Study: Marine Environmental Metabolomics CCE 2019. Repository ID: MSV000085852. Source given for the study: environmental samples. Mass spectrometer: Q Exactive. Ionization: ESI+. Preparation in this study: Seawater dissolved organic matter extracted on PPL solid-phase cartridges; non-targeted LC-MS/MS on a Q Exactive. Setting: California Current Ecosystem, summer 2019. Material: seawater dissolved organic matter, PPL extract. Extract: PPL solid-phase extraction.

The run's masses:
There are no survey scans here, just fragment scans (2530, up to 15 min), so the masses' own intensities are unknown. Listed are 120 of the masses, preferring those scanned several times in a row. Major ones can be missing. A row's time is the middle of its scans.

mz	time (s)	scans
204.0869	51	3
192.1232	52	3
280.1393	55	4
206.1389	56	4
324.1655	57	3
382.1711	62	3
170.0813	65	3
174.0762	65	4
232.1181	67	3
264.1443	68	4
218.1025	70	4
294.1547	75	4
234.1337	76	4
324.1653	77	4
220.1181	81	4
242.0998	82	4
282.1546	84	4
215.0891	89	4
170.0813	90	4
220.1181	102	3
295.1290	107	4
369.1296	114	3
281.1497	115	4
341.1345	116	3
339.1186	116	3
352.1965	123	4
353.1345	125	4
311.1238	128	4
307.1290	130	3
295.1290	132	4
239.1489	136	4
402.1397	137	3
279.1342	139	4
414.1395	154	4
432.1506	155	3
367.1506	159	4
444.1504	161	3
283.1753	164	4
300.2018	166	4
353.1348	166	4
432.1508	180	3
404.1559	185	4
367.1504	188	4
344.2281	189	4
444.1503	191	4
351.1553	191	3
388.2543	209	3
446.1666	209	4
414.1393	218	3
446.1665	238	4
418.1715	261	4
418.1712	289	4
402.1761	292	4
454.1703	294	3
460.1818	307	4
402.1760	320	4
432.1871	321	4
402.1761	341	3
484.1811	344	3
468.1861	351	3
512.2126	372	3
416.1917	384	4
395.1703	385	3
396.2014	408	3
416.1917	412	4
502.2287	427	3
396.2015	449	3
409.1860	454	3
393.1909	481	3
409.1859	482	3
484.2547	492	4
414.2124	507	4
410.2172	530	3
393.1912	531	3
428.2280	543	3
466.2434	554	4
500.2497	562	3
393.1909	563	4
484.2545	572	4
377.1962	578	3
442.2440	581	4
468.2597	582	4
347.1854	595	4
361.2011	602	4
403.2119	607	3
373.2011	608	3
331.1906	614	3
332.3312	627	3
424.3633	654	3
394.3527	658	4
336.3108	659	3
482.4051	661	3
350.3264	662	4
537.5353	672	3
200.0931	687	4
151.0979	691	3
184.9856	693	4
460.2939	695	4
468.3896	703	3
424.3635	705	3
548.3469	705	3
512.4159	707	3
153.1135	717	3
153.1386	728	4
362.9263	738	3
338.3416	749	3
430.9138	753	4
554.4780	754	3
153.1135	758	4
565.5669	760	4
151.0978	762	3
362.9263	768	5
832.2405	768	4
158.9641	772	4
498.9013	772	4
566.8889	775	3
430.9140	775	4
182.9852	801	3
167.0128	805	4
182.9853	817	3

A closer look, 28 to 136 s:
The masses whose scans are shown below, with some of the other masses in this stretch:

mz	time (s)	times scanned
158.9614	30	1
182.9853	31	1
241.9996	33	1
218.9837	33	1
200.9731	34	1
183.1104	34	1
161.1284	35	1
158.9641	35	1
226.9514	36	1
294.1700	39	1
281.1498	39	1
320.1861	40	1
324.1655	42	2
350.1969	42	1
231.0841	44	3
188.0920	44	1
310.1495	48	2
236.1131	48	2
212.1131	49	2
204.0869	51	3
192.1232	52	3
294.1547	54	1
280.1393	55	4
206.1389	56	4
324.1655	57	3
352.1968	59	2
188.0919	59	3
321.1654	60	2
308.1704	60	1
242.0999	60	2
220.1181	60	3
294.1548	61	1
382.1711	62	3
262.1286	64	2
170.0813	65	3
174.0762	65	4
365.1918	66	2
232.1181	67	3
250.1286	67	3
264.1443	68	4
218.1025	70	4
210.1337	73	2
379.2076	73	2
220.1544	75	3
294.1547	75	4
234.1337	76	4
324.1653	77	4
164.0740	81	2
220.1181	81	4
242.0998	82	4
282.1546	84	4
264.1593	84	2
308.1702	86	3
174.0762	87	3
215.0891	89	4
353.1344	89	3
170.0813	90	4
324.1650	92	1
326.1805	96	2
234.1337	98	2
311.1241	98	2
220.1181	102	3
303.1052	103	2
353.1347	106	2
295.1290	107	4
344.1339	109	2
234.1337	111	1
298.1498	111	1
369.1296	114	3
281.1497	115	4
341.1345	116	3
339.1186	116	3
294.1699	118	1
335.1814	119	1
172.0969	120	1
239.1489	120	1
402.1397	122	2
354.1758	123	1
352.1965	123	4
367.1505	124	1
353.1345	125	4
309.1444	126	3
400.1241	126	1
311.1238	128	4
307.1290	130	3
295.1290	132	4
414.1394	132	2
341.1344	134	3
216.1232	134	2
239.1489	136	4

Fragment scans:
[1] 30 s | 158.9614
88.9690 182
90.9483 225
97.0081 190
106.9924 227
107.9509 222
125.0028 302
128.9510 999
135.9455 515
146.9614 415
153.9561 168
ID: Likely salt cluster ion. (p = 0.97)

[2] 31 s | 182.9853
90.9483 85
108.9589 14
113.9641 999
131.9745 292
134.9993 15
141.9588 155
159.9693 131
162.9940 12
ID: Likely inorganic or metal-containing ion. (p = 0.80)

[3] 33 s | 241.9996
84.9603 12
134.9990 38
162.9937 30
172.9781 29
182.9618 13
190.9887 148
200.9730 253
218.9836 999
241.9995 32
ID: Likely inorganic or metal-containing ion. (p = 0.80)

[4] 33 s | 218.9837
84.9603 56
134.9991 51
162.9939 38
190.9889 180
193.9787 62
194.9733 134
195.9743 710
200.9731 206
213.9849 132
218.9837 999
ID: Likely inorganic or metal-containing ion. (p = 0.80)

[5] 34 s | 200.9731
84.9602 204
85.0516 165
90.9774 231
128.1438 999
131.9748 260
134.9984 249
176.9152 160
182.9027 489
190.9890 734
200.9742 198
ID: Probably not a sample metabolite as such: calcium adduct ion, CaC8H3NO3+. A better scan would help confirm this. (p = 0.91)

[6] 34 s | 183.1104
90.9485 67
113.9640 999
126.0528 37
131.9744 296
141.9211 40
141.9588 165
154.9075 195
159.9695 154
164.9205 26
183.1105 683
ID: Composition C7H16N2NaO2+; not identified further. This ion alone may not settle the call. Much of the strong signal is not assigned to this ion.

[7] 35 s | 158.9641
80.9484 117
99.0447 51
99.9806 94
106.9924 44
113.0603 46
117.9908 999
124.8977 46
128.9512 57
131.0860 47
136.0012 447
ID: Likely salt cluster ion. A better scan would help confirm this. (p = 0.66)

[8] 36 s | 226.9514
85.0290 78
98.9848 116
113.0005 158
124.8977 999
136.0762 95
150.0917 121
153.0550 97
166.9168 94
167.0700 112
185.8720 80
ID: No annotation.

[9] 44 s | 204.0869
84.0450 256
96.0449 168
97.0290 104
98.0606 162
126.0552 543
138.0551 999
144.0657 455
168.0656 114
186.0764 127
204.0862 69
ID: Composition C8H14NO5+; not identified further. May be an in-source fragment. (p = 1.00).
Fragment ions:
- 204.0862 C8H14NO5+ (precursor)
- 186.0764 C8H12NO4+ loss of H2O
- 168.0656 C8H10NO3+ loss of 2 H2O
- 144.0657 C6H10NO3+ loss of C2H4O2
- 138.0551 C7H8NO2+
- 126.0552 C6H8NO2+ loss of C2H6O3
- 98.0606 C5H8NO+
- 97.0290 C5H5O2+
- 96.0449 C5H6NO+
- 84.0450 C4H6NO+

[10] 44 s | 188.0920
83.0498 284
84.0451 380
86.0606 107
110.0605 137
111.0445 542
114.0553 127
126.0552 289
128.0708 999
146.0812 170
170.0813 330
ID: Composition C8H14NO4+; not identified further. (p = 1.00).
Fragment ions:
- 170.0813 C8H12NO3+ loss of H2O
- 146.0812 C6H12NO3+ loss of C2H2O
- 128.0708 C6H10NO2+ loss of C2H4O2
- 126.0552 C6H8NO2+ loss of C2H6O2
- 114.0553 C5H8NO2+ loss of C3H6O2
- 111.0445 C6H7O2+ loss of C2H7NO2
- 110.0605 C6H8NO+ loss of C2H6O3
- 86.0606 C4H8NO+
- 84.0451 C4H6NO+
- 83.0498 C5H7O+

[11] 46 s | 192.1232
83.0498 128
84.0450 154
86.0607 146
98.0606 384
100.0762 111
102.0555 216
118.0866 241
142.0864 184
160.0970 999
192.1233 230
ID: Composition C8H18NO4+; not identified further. (p = 1.00). Class: Organooxygen compounds.
Fragment ions:
- 192.1233 C8H18NO4+ (precursor)
- 160.0970 C7H14NO3+ loss of CH4O
- 142.0864 C7H12NO2+
- 118.0866 C5H12NO2+ loss of C3H6O2
- 102.0555 C4H8NO2+ loss of C4H10O2
- 100.0762 C5H10NO+ loss of C3H8O3
- 98.0606 C5H8NO+
- 86.0607 C4H8NO+
- 84.0450 C4H6NO+
- 83.0498 C5H7O+

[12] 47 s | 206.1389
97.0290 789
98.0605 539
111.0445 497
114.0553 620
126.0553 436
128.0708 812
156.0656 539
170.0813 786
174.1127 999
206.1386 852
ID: Composition C9H20NO4+; not identified further. (p = 1.00).
Fragment ions:
- 206.1386 C9H20NO4+ (precursor)
- 174.1127 C8H16NO3+ loss of CH4O
- 128.0708 C6H10NO2+
- 126.0553 C6H8NO2+
- 111.0445 C6H7O2+
- 98.0605 C5H8NO+
- 97.0290 C5H5O2+

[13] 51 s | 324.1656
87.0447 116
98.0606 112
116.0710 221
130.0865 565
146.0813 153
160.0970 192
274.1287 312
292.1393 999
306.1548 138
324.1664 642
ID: Composition C13H26NO8+; not identified further. (p = 1.00). Class: Organooxygen compounds.
Fragment ions:
- 324.1664 C13H26NO8+ (precursor)
- 292.1393 C12H22NO7+ loss of CH4O
- 274.1287 C12H20NO6+
- 160.0970 C7H14NO3+
- 146.0813 C6H12NO3+
- 130.0865 C6H12NO2+
- 116.0710 C5H10NO2+
- 98.0606 C5H8NO+
- 87.0447 C4H7O2+

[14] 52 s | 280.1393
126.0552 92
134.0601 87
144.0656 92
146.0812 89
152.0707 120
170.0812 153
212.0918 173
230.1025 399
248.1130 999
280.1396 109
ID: C11H22NO7+; most likely C11H21NO7 as [M+H]+. No structure assigned. (p = 0.98). Class: Organooxygen compounds.
Fragment ions:
- 280.1396 C11H22NO7+ (precursor)
- 248.1130 C10H18NO6+ loss of CH4O
- 230.1025 C10H16NO5+
- 212.0918 C10H14NO4+
- 170.0812 C8H12NO3+
- 152.0707 C8H10NO2+
- 146.0812 C6H12NO3+
- 144.0656 C6H10NO3+
- 134.0601 C8H8NO+
- 126.0552 C6H8NO2+

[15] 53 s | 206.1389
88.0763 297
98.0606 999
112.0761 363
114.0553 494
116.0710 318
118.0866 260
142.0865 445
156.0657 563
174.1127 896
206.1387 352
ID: Composition C9H20NO4+; not identified further. (p = 0.94).
Fragment ions:
- 206.1387 C9H20NO4+ (precursor)
- 174.1127 C8H16NO3+ loss of CH4O
- 142.0865 C7H12NO2+
- 118.0866 C5H12NO2+ loss of C4H8O2
- 116.0710 C5H10NO2+ loss of C4H10O2
- 112.0761 C6H10NO+
- 98.0606 C5H8NO+
- 88.0763 C4H10NO+

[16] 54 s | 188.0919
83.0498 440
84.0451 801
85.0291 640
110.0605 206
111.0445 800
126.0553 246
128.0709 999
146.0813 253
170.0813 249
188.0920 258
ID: Composition C8H14NO4+; not identified further. (p = 1.00). Class: Organooxygen compounds. May be an in-source fragment.
Fragment ions:
- 188.0920 C8H14NO4+ (precursor)
- 170.0813 C8H12NO3+ loss of H2O
- 146.0813 C6H12NO3+ loss of C2H2O
- 128.0709 C6H10NO2+ loss of C2H4O2
- 126.0553 C6H8NO2+ loss of C2H6O2
- 111.0445 C6H7O2+ loss of C2H7NO2
- 110.0605 C6H8NO+ loss of C2H6O3
- 85.0291 C4H5O2+
- 84.0451 C4H6NO+
- 83.0498 C5H7O+

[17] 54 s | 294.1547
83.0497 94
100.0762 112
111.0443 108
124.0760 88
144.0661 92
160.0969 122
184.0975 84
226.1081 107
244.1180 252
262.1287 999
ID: C12H24NO7+; most likely C12H23NO7 as [M+H]+. No structure assigned. (p = 0.96). Class: Organooxygen compounds.
Fragment ions:
- 262.1287 C11H20NO6+ loss of CH4O
- 244.1180 C11H18NO5+
- 226.1081 C11H16NO4+
- 184.0975 C9H14NO3+
- 160.0969 C7H14NO3+
- 144.0661 C6H10NO3+
- 124.0760 C7H10NO+
- 111.0443 C6H7O2+
- 100.0762 C5H10NO+
- 83.0497 C5H7O+

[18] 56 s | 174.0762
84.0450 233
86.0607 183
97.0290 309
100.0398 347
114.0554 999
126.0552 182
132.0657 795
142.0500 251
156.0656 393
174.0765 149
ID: Composition C7H12NO4+; not identified further. (p = 1.00).
Fragment ions:
- 174.0765 C7H12NO4+ (precursor)
- 156.0656 C7H10NO3+ loss of H2O
- 142.0500 C6H8NO3+ loss of CH4O
- 132.0657 C5H10NO3+ loss of C2H2O
- 126.0552 C6H8NO2+ loss of CH4O2
- 114.0554 C5H8NO2+ loss of C2H4O2
- 100.0398 C4H6NO2+ loss of C3H6O2
- 97.0290 C5H5O2+ loss of C2H7NO2
- 86.0607 C4H8NO+ loss of C3H4O3
- 84.0450 C4H6NO+ loss of C3H6O3

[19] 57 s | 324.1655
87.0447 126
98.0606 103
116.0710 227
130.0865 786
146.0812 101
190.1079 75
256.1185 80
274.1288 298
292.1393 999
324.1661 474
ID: Composition C13H26NO8+; not identified further. (p = 1.00). Class: Organooxygen compounds.
Fragment ions:
- 324.1661 C13H26NO8+ (precursor)
- 292.1393 C12H22NO7+ loss of CH4O
- 274.1288 C12H20NO6+
- 256.1185 C12H18NO5+
- 190.1079 C8H16NO4+
- 146.0812 C6H12NO3+
- 130.0865 C6H12NO2+
- 116.0710 C5H10NO2+
- 98.0606 C5H8NO+
- 87.0447 C4H7O2+

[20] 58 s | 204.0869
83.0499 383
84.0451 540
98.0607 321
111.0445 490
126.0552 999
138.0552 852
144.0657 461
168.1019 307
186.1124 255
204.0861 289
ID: Composition C8H14NO5+; not identified further. (p = 1.00).
Fragment ions:
- 204.0861 C8H14NO5+ (precursor)
- 144.0657 C6H10NO3+ loss of C2H4O2
- 138.0552 C7H8NO2+
- 126.0552 C6H8NO2+ loss of C2H6O3
- 111.0445 C6H7O2+ loss of C2H7NO3
- 98.0607 C5H8NO+
- 84.0451 C4H6NO+
- 83.0499 C5H7O+

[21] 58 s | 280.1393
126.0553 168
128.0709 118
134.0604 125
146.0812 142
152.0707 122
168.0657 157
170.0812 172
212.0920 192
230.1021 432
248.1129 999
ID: C11H22NO7+; most likely C11H21NO7 as [M+H]+. No structure assigned. (p = 0.97). Class: Organooxygen compounds.
Fragment ions:
- 248.1129 C10H18NO6+ loss of CH4O
- 212.0920 C10H14NO4+
- 170.0812 C8H12NO3+
- 168.0657 C8H10NO3+
- 152.0707 C8H10NO2+
- 146.0812 C6H12NO3+
- 134.0604 C8H8NO+
- 128.0709 C6H10NO2+
- 126.0553 C6H8NO2+

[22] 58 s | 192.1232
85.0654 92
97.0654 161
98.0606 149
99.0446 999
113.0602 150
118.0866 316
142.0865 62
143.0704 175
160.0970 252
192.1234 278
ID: Composition C8H18NO4+; not identified further. (p = 1.00).
Fragment ions:
- 192.1234 C8H18NO4+ (precursor)
- 160.0970 C7H14NO3+ loss of CH4O
- 143.0704 C7H11O3+
- 142.0865 C7H12NO2+
- 118.0866 C5H12NO2+ loss of C3H6O2
- 113.0602 C6H9O2+
- 99.0446 C5H7O2+
- 98.0606 C5H8NO+
- 97.0654 C6H9O+
- 85.0654 C5H9O+

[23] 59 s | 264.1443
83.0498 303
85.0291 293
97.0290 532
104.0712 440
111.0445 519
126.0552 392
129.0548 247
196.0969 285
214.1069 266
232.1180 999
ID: Composition C11H22NO6+; not identified further. (p = 0.91).
Fragment ions:
- 232.1180 C10H18NO5+ loss of CH4O
- 196.0969 C10H14NO3+
- 129.0548 C6H9O3+
- 126.0552 C6H8NO2+
- 111.0445 C6H7O2+
- 104.0712 C4H10NO2+
- 97.0290 C5H5O2+
- 85.0291 C4H5O2+
- 83.0498 C5H7O+

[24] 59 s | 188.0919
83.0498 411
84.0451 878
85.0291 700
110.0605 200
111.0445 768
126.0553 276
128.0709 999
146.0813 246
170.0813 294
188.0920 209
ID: Composition C8H14NO4+; not identified further. May be an in-source fragment. (p = 1.00).
Fragment ions:
- 188.0920 C8H14NO4+ (precursor)
- 170.0813 C8H12NO3+ loss of H2O
- 146.0813 C6H12NO3+ loss of C2H2O
- 128.0709 C6H10NO2+ loss of C2H4O2
- 126.0553 C6H8NO2+ loss of C2H6O2
- 111.0445 C6H7O2+ loss of C2H7NO2
- 110.0605 C6H8NO+ loss of C2H6O3
- 85.0291 C4H5O2+
- 84.0451 C4H6NO+
- 83.0498 C5H7O+

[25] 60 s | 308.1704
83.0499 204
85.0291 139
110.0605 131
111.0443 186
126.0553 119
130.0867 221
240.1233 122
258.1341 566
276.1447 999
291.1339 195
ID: Level 4: C13H26NO7+.
Fragment ions:
- 276.1447 C12H22NO6+ loss of CH4O
- 258.1341 C12H20NO5+
- 240.1233 C12H18NO4+
- 130.0867 C6H12NO2+
- 126.0553 C6H8NO2+
- 111.0443 C6H7O2+
- 110.0605 C6H8NO+
- 85.0291 C4H5O2+
- 83.0499 C5H7O+

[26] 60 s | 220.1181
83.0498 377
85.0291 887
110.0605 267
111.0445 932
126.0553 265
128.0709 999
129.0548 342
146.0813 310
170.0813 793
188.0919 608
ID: C9H18NO5+; most likely C9H17NO5 as [M+H]+. No structure assigned. (p = 0.98). Class: Organooxygen compounds.
Fragment ions:
- 188.0919 C8H14NO4+ loss of CH4O
- 170.0813 C8H12NO3+
- 146.0813 C6H12NO3+ loss of C3H6O2
- 129.0548 C6H9O3+ loss of C3H9NO2
- 128.0709 C6H10NO2+ loss of C3H8O3
- 126.0553 C6H8NO2+
- 111.0445 C6H7O2+
- 110.0605 C6H8NO+
- 85.0291 C4H5O2+
- 83.0498 C5H7O+

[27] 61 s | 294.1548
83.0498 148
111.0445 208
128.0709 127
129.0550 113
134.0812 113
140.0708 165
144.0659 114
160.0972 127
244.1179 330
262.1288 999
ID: C12H24NO7+; most likely C12H23NO7 as [M+H]+. No structure assigned. (p = 0.91).
Fragment ions:
- 262.1288 C11H20NO6+ loss of CH4O
- 244.1179 C11H18NO5+
- 160.0972 C7H14NO3+
- 144.0659 C6H10NO3+
- 140.0708 C7H10NO2+
- 134.0812 C5H12NO3+
- 129.0550 C6H9O3+
- 128.0709 C6H10NO2+
- 111.0445 C6H7O2+
- 83.0498 C5H7O+

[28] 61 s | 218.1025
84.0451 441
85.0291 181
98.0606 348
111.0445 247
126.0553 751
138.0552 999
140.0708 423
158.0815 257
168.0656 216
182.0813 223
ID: Composition C9H16NO5+; not identified further. (p = 1.00).
Fragment ions:
- 182.0813 C9H12NO3+ loss of 2 H2O
- 168.0656 C8H10NO3+
- 158.0815 C7H12NO3+ loss of C2H4O2
- 140.0708 C7H10NO2+ loss of C2H6O3
- 138.0552 C7H8NO2+
- 126.0553 C6H8NO2+ loss of C3H8O3
- 111.0445 C6H7O2+
- 98.0606 C5H8NO+
- 85.0291 C4H5O2+
- 84.0451 C4H6NO+

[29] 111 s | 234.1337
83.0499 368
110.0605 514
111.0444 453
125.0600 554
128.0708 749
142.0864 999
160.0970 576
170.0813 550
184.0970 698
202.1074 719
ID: [M+H]+ of C10H19NO5; a weak lead is N-(4-hydroxy-2,5-dimethoxy-6-methyloxan-3-yl)acetamide, COC1OC(C)C(OC)C(O)C1NC(C)=O or something close to it. (p = 0.51). Class: Organooxygen compounds.
Fragment ions:
- 202.1074 C9H16NO4+ loss of CH4O
- 184.0970 C9H14NO3+
- 170.0813 C8H12NO3+
- 160.0970 C7H14NO3+ loss of C3H6O2
- 142.0864 C7H12NO2+ loss of C3H8O3
- 128.0708 C6H10NO2+
- 125.0600 C7H9O2+
- 111.0444 C6H7O2+
- 110.0605 C6H8NO+
- 83.0499 C5H7O+

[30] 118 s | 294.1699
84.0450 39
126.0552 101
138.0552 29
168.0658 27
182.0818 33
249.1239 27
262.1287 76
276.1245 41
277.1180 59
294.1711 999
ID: Tentative composition C16H24NO4+. (p = 0.67).
Fragment ions:
- 294.1711 C16H24NO4+ (precursor)
- 182.0818 C9H12NO3+
- 168.0658 C8H10NO3+
- 138.0552 C7H8NO2+
- 126.0552 C6H8NO2+
- 84.0450 C4H6NO+

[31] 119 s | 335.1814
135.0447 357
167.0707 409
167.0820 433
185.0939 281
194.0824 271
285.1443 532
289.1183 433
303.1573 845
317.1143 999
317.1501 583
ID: Mass differences fit CH4O to 303.1573.

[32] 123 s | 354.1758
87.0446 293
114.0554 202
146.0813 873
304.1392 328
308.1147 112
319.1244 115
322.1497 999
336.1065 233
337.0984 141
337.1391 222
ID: C14H28NO9+; most likely C14H27NO9 as [M+H]+. No structure assigned. (p = 0.90).
Fragment ions:
- 322.1497 C13H24NO8+ loss of CH4O
- 304.1392 C13H22NO7+
- 146.0813 C6H12NO3+
- 114.0554 C5H8NO2+
- 87.0446 C4H7O2+

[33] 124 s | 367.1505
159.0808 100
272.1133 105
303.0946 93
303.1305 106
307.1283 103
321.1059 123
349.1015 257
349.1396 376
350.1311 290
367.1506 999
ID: Tentative composition C17H23N2O7+. This ion alone may not settle the call. (p = 0.51).
Fragment ions:
- 367.1506 C17H23N2O7+ (precursor)
- 349.1396 C17H21N2O6+ loss of H2O
- 272.1133 C12H18NO6+ loss of C5H5NO
- 159.0808 C11H11O+

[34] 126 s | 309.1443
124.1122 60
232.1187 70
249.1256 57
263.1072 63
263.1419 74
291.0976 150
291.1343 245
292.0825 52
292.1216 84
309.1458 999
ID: Composition C15H21N2O5+; not identified further. A better scan would help confirm this. (p = 0.91).
Fragment ions:
- 309.1458 C15H21N2O5+ (precursor)
- 291.1343 C15H19N2O4+ loss of H2O
- 232.1187 C10H18NO5+ loss of C5H3N
- 124.1122 C8H14N+

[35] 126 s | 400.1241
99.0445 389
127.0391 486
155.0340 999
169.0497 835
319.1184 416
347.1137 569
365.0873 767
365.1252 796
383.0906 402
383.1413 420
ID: Tentative composition C17H22NO10+. (p = 0.76).
Fragment ions:
- 365.0873 C17H17O9+ loss of H2O + NH3
- 169.0497 C8H9O4+
- 155.0340 C7H7O4+
- 127.0391 C6H7O3+
- 99.0445 C5H7O2+

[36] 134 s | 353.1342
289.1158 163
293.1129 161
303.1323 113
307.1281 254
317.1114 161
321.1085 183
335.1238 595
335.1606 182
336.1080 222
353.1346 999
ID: Tentative composition C16H21N2O7+.

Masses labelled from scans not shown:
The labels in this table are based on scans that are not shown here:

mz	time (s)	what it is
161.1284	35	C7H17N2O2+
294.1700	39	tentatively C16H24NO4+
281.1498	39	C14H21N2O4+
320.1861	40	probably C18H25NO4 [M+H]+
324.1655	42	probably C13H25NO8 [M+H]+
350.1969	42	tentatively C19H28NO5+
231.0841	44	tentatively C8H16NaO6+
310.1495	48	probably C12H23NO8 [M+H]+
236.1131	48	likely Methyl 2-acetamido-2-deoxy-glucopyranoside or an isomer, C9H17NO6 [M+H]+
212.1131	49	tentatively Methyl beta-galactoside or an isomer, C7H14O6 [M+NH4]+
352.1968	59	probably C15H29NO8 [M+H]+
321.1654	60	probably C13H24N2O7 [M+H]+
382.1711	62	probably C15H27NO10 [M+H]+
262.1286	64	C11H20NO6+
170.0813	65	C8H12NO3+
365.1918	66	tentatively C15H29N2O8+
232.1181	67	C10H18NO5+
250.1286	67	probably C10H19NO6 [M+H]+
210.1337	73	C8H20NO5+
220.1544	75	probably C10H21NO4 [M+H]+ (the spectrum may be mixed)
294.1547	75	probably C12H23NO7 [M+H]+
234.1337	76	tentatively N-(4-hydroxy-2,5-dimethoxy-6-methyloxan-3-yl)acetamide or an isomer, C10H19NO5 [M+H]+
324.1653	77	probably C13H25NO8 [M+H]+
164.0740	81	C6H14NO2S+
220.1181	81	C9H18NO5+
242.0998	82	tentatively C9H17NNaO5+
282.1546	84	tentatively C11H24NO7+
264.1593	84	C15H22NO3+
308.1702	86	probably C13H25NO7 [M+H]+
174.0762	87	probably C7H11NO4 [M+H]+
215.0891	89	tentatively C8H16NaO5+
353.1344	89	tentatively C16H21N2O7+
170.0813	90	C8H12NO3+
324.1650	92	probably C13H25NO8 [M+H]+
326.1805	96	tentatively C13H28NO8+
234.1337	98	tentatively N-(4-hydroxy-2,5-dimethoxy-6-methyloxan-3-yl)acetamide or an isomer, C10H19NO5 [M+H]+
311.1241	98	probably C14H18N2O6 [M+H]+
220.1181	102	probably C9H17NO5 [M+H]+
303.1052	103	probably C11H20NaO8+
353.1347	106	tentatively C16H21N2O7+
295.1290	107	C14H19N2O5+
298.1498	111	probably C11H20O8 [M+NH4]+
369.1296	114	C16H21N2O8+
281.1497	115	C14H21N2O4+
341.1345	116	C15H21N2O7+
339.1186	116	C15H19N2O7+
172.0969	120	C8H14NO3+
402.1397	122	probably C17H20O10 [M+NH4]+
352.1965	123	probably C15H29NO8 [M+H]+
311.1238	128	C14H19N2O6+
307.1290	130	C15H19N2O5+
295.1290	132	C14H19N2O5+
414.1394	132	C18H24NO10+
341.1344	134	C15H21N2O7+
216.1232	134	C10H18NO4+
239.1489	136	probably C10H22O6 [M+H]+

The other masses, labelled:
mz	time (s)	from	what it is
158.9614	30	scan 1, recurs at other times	probably a salt cluster ion (perhaps background, or a peak's tail)
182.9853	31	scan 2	probably an inorganic or metal-containing ion
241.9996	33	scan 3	probably an inorganic or metal-containing ion
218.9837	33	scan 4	probably an inorganic or metal-containing ion
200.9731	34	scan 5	probably a calcium adduct ion
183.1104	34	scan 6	probably C7H16N2NaO2+ (the spectrum may be mixed)
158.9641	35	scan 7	probably a salt cluster ion
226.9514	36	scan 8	unassigned
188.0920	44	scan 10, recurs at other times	C8H14NO4+ (perhaps background, or a peak's tail)
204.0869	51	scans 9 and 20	C8H14NO5+
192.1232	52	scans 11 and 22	C8H18NO4+
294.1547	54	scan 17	probably C12H23NO7 [M+H]+
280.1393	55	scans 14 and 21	probably C11H21NO7 [M+H]+
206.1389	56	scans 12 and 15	C9H20NO4+
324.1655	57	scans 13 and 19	C13H26NO8+
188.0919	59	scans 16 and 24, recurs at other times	C8H14NO4+ (perhaps background, or a peak's tail)
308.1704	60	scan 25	C13H26NO7+
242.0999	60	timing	probably [M+Na]+ of the molecule that gives 220.1181 (C9H17NO5)
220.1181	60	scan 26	probably C9H17NO5 [M+H]+
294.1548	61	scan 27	probably C12H23NO7 [M+H]+
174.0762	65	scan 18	C7H12NO4+
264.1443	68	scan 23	C11H22NO6+
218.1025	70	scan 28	C9H16NO5+
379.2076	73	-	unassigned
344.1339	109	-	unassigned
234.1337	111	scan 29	tentatively N-(4-hydroxy-2,5-dimethoxy-6-methyloxan-3-yl)acetamide or an isomer, C10H19NO5 [M+H]+
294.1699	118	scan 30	tentatively C16H24NO4+
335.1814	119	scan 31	unassigned
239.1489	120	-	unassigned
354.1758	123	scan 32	probably C14H27NO9 [M+H]+
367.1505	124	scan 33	tentatively C17H23N2O7+
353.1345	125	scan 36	tentatively C16H21N2O7+
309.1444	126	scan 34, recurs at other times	probably C15H21N2O5+ (perhaps background, or a peak's tail)
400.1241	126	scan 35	tentatively C17H22NO10+

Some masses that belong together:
- At 60 s, 2 masses probably come from one molecule, C9H17NO5: 220.1181 [M+H]+ and 242.0999 [M+Na]+.